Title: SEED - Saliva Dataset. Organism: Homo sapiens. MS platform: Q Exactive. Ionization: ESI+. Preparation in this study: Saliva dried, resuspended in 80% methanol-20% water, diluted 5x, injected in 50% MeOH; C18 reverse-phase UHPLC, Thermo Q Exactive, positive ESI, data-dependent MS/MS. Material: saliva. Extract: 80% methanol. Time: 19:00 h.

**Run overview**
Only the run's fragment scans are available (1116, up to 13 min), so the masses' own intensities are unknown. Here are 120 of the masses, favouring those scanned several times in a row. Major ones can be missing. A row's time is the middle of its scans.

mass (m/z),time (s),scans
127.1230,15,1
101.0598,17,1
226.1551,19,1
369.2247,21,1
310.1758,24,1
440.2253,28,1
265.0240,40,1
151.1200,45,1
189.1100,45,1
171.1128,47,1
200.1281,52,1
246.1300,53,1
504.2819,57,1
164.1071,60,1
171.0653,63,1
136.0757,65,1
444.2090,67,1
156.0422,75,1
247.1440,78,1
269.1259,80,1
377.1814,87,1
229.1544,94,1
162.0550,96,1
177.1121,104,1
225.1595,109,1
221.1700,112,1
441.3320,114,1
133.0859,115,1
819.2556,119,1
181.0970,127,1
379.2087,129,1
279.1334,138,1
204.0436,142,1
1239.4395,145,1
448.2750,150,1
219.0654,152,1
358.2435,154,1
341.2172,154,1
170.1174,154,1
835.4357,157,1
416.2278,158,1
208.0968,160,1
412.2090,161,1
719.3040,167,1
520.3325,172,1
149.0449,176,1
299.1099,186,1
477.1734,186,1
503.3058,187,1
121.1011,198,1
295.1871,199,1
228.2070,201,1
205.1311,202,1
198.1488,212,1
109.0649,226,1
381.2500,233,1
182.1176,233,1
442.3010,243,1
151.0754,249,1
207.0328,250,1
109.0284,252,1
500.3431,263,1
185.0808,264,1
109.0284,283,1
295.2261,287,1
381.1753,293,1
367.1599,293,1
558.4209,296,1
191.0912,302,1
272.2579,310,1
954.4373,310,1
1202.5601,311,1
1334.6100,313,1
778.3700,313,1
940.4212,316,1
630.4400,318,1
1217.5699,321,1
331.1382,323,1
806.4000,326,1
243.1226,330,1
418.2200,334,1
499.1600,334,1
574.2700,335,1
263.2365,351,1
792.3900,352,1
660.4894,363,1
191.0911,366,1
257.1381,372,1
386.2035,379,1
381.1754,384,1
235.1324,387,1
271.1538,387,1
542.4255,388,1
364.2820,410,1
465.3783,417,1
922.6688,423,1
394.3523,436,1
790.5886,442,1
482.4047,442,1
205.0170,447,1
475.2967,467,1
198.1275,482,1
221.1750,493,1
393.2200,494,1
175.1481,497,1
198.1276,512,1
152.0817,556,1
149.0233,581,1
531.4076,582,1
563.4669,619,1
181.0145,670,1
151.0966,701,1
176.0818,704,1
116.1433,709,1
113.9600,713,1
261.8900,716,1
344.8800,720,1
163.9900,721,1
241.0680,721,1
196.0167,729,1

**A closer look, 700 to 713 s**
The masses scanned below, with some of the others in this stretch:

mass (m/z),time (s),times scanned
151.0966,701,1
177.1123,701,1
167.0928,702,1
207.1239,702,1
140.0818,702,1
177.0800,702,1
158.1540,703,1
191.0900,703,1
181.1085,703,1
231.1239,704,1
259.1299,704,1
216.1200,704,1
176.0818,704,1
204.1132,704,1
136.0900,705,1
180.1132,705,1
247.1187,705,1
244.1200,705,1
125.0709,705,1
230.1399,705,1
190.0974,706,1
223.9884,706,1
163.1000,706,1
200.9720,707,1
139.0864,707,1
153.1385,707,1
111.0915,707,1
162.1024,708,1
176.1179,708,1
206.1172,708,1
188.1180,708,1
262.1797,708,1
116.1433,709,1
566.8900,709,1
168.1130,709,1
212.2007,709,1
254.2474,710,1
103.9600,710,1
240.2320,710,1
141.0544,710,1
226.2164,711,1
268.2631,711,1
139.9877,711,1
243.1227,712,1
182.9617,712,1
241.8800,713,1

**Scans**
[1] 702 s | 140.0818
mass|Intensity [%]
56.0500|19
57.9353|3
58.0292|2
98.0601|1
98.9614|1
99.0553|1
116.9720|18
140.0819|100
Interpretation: Likely formula C6H9N3O ([M+H]+, ion C6H10N3O+).

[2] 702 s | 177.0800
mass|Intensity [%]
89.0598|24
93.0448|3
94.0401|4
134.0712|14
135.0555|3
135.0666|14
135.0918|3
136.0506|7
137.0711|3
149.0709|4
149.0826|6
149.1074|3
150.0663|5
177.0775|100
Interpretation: Tentative composition C8H9N4O+. (p = 0.88).
Annotated peaks:
  m/z 93.0448 C5H5N2+ loss of C3H4N2O
  m/z 94.0401 C4H4N3+ loss of C4H5NO
  m/z 134.0712 C7H8N3+ loss of HNCO
  m/z 135.0555 C7H7N2O+ loss of CH2N2
  m/z 135.0666 C6H7N4+ loss of C2H2O
  m/z 136.0506 C6H6N3O+ loss of C2H3N
  m/z 137.0711 C7H9N2O+ loss of CN2
  m/z 149.0826 C7H9N4+ loss of CO
  m/z 150.0663 C7H8N3O+ loss of HCN
  m/z 177.0775 C8H9N4O+ precursor

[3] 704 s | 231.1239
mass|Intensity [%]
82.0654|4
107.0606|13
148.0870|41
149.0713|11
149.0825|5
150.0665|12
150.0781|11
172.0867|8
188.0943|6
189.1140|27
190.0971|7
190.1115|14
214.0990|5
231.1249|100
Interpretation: Likely formula C12H14N4O ([M+H]+, ion C12H15N4O+). (p = 0.75).
Annotated peaks:
  m/z 82.0654 C5H8N+
  m/z 107.0606 C6H7N2+
  m/z 148.0870 C8H10N3+ loss of C4H5NO
  m/z 149.0713 C8H9N2O+ loss of C4H6N2
  m/z 149.0825 C7H9N4+ loss of C5H6O
  m/z 150.0665 C7H8N3O+ loss of C5H7N
  m/z 150.0781 C8H10N2O+•
  m/z 172.0867 C10H10N3+ loss of C2H5NO
  m/z 188.0943 C11H12N2O+•
  m/z 189.1140 C10H13N4+ loss of C2H2O
  m/z 190.0971 C10H12N3O+ loss of C2H3N
  m/z 231.1249 C12H15N4O+ precursor

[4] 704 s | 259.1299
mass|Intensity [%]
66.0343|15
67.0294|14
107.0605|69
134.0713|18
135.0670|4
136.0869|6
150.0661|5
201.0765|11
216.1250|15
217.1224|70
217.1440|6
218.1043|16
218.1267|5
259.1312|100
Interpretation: Likely formula C12H14N6O ([M+H]+, ion C12H15N6O+). A better scan would help confirm this. (p = 0.74).
Annotated peaks:
  m/z 66.0343 C4H4N+
  m/z 67.0294 C3H3N2+
  m/z 107.0605 C6H7N2+
  m/z 134.0713 C7H8N3+
  m/z 135.0670 C6H7N4+
  m/z 136.0869 C7H10N3+
  m/z 150.0661 C7H8N3O+
  m/z 201.0765 C10H9N4O+ loss of C2H6N2
  m/z 216.1250 C11H14N5+ loss of HNCO
  m/z 218.1043 C10H12N5O+ loss of C2H3N
  m/z 259.1312 C12H15N6O+ precursor

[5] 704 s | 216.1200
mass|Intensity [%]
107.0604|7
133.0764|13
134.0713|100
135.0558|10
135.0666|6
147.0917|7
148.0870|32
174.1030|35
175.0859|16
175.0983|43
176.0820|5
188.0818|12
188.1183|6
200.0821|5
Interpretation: By mass alone: 134.0713 C7H8N3+, 107.0604 C6H7N2+. Formula: undetermined. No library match.

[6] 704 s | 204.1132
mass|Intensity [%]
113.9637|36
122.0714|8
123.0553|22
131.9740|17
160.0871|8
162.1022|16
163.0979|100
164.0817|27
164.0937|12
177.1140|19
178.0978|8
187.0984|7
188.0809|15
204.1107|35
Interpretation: Tentative composition C11H14N3O+. The call may need more than this one scan.

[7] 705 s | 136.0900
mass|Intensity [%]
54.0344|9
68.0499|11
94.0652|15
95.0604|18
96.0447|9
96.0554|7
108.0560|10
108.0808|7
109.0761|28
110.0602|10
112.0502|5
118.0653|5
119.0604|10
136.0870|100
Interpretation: Formula: undetermined. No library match.

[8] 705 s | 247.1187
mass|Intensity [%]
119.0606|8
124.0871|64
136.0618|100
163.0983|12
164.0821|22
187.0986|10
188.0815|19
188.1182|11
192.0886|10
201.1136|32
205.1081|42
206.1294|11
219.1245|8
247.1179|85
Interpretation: The ion is C12H15N4O2+. A better scan would help confirm this. (p = 0.91).
Annotated peaks:
  m/z 119.0606 C7H7N2+
  m/z 124.0871 C6H10N3+
  m/z 163.0983 C8H11N4+ loss of C4H4O2
  m/z 164.0821 C8H10N3O+ loss of C4H5NO
  m/z 187.0986 C10H11N4+ loss of C2H4O2
  m/z 188.0815 C10H10N3O+ loss of C2H5NO
  m/z 188.1182 C11H14N3+ loss of CHNO2
  m/z 192.0886 C10H12N2O2+•
  m/z 201.1136 C11H13N4+ loss of CH2O2
  m/z 205.1081 C10H13N4O+ loss of C2H2O
  m/z 219.1245 C11H15N4O+ loss of CO
  m/z 247.1179 C12H15N4O2+ precursor

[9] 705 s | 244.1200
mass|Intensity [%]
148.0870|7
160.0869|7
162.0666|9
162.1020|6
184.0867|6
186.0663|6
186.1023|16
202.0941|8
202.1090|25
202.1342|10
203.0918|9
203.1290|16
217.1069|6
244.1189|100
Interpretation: Neutral losses: C2H2O to 202.1090. By mass alone: 160.0869 C9H10N3+, 148.0870 C8H10N3+. Formula: undetermined. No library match.

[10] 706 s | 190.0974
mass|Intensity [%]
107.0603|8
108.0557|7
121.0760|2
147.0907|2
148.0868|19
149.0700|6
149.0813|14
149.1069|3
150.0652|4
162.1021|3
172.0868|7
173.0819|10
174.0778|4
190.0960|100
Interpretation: Neutral losses: H2O to 172.0868, CO to 162.1021, C2H2O to 148.0868, HNCO to 147.0907. By mass alone: 174.0778 C8H8N5+, 172.0868 C10H10N3+, 162.1021 C9H12N3+, 148.0868 C8H10N3+, 121.0760 C7H9N2+, 108.0557 C5H6N3+, 107.0603 C6H7N2+. Formula: undetermined. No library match.

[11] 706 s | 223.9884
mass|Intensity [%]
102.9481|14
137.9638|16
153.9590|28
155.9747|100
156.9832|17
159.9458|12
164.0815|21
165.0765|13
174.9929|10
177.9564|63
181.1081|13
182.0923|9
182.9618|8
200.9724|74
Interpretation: Reads as inorganic or metal-containing ion. (p = 0.80)

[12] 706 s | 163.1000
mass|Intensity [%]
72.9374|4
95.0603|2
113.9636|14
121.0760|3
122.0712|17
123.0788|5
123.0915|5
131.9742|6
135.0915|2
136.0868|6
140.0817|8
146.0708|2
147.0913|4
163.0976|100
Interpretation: Formula: undetermined. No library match.

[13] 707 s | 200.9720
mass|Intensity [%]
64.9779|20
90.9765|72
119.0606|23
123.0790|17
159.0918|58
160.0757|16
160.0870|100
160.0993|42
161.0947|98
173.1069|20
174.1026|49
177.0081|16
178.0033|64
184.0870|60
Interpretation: Reads as inorganic or metal-containing ion. A better scan would help confirm this. (p = 0.78)

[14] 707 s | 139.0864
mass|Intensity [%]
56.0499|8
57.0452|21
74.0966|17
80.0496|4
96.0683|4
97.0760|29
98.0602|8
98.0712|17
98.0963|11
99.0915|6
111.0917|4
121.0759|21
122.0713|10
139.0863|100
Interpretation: Likely formula C7H10N2O ([M+H]+, ion C7H11N2O+). (p = 0.81).
Annotated peaks:
  m/z 56.0499 C3H6N+ loss of C4H5NO
  m/z 57.0452 C2H5N2+ loss of C5H6O
  m/z 80.0496 C5H6N+ loss of C2H5NO
  m/z 97.0760 C5H9N2+ loss of C2H2O
  m/z 98.0602 C5H8NO+ loss of C2H3N
  m/z 111.0917 C6H11N2+ loss of CO
  m/z 121.0759 C7H9N2+ loss of H2O
  m/z 139.0863 C7H11N2O+ precursor

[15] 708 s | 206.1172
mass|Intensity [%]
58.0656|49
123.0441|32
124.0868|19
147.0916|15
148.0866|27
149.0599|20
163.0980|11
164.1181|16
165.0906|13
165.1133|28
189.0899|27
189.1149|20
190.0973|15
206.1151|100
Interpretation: Neutral losses: NH3 to 189.0899. By mass alone: 165.1133 C8H13N4+, 164.1181 C9H14N3+, 163.0980 C8H11N4+, 148.0866 C8H10N3+, 147.0916 C9H11N2+, 123.0441 C7H7O2+, 58.0656 C3H8N+. Formula: undetermined. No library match.

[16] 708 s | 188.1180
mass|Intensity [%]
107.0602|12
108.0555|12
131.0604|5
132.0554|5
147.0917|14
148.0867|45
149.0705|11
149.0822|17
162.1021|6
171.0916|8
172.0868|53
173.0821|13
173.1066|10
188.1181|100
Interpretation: Tentative composition C11H14N3+. (p = 0.81).
Annotated peaks:
  m/z 107.0602 C6H7N2+ loss of C5H7N
  m/z 108.0555 C5H6N3+ loss of C6H8
  m/z 131.0604 C8H7N2+ loss of C3H7N
  m/z 132.0554 C7H6N3+ loss of C4H8
  m/z 147.0917 C9H11N2+ loss of C2H3N
  m/z 148.0867 C8H10N3+ loss of C3H4
  m/z 162.1021 C9H12N3+ loss of C2H2
  m/z 171.0916 C11H11N2+ loss of NH3
  m/z 172.0868 C10H10N3+ loss of CH4
  m/z 188.1181 C11H14N3+ precursor

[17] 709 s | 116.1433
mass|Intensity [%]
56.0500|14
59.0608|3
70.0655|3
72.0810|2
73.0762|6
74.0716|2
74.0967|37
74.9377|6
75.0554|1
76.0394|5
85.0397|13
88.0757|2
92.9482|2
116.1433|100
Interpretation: Likely formula C7H17N ([M+H]+, ion C7H18N+).

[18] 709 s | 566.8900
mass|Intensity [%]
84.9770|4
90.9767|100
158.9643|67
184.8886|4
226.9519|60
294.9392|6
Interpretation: Reads as salt cluster ion. (p = 0.80)

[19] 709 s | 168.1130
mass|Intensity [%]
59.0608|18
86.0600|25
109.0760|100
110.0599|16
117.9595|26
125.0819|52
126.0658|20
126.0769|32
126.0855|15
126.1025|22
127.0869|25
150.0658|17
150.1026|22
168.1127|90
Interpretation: Likely formula C8H13N3O ([M+H]+, ion C8H14N3O+). (p = 0.85).
Annotated peaks:
  m/z 59.0608 C2H7N2+
  m/z 86.0600 C4H8NO+ loss of C4H6N2
  m/z 109.0760 C6H9N2+ loss of C2H5NO
  m/z 110.0599 C6H8NO+ loss of C2H6N2
  m/z 126.0658 C5H8N3O+ loss of C3H6
  m/z 126.1025 C6H12N3+ loss of C2H2O
  m/z 127.0869 C6H11N2O+ loss of C2H3N
  m/z 150.1026 C8H12N3+ loss of H2O
  m/z 168.1127 C8H14N3O+ precursor

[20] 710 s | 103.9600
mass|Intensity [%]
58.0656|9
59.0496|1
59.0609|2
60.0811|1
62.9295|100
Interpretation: Reads as inorganic or metal-containing ion. A better scan would help confirm this. (p = 0.78)

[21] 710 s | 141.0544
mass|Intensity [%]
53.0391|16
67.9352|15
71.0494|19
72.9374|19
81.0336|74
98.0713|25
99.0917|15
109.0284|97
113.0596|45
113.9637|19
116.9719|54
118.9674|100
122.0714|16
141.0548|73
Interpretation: Tentative composition C7H9O3+. A better scan would help confirm this.

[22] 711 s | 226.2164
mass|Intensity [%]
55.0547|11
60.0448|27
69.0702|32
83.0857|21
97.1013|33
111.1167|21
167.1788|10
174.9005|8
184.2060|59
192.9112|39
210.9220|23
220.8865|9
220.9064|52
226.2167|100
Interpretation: Tentative composition C14H28NO+. (p = 0.81).
Annotated peaks:
  m/z 55.0547 C4H7+
  m/z 60.0448 C2H6NO+
  m/z 69.0702 C5H9+
  m/z 83.0857 C6H11+
  m/z 97.1013 C7H13+
  m/z 111.1167 C8H15+
  m/z 167.1788 C12H23+ loss of C2H5NO
  m/z 184.2060 C12H26N+ loss of C2H2O
  m/z 226.2167 C14H28NO+ precursor

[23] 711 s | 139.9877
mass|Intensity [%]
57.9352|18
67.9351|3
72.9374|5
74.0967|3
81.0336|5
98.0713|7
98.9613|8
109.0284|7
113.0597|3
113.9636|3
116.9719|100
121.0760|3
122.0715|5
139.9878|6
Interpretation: Reads as nickel adduct ion (NiC4H6N2+). (p = 0.60)

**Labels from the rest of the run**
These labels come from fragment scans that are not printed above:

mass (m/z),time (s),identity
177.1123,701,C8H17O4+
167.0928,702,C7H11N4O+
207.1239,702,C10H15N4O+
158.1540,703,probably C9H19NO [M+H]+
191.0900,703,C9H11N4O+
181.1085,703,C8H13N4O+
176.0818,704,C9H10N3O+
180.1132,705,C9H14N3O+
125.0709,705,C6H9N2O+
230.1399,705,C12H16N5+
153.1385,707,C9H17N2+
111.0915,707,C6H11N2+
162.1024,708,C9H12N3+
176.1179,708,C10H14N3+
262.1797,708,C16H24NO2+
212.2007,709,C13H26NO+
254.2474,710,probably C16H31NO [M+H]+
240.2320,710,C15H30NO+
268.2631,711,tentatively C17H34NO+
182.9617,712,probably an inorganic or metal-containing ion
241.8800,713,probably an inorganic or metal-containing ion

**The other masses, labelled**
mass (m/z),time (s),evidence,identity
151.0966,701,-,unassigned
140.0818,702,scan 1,probably C6H9N3O [M+H]+
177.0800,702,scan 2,tentatively C8H9N4O+
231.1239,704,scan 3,probably C12H14N4O [M+H]+
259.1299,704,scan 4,probably C12H14N6O [M+H]+
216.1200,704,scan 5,unassigned
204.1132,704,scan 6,tentatively C11H14N3O+
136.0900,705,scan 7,unassigned
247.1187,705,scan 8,probably C12H15N4O2+
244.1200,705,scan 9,unassigned
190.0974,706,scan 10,unassigned
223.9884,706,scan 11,probably an inorganic or metal-containing ion
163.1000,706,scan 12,unassigned
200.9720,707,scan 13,probably an inorganic or metal-containing ion
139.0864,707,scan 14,probably C7H10N2O [M+H]+
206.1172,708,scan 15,unassigned
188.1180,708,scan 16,tentatively C11H14N3+
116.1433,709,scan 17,probably C7H17N [M+H]+
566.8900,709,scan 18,probably a salt cluster ion
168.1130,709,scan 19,probably C8H13N3O [M+H]+
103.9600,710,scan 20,probably an inorganic or metal-containing ion
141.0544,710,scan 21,tentatively C7H9O3+
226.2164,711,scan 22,tentatively C14H28NO+
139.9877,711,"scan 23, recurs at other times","probably a nickel adduct ion (perhaps background, or a peak's tail)"
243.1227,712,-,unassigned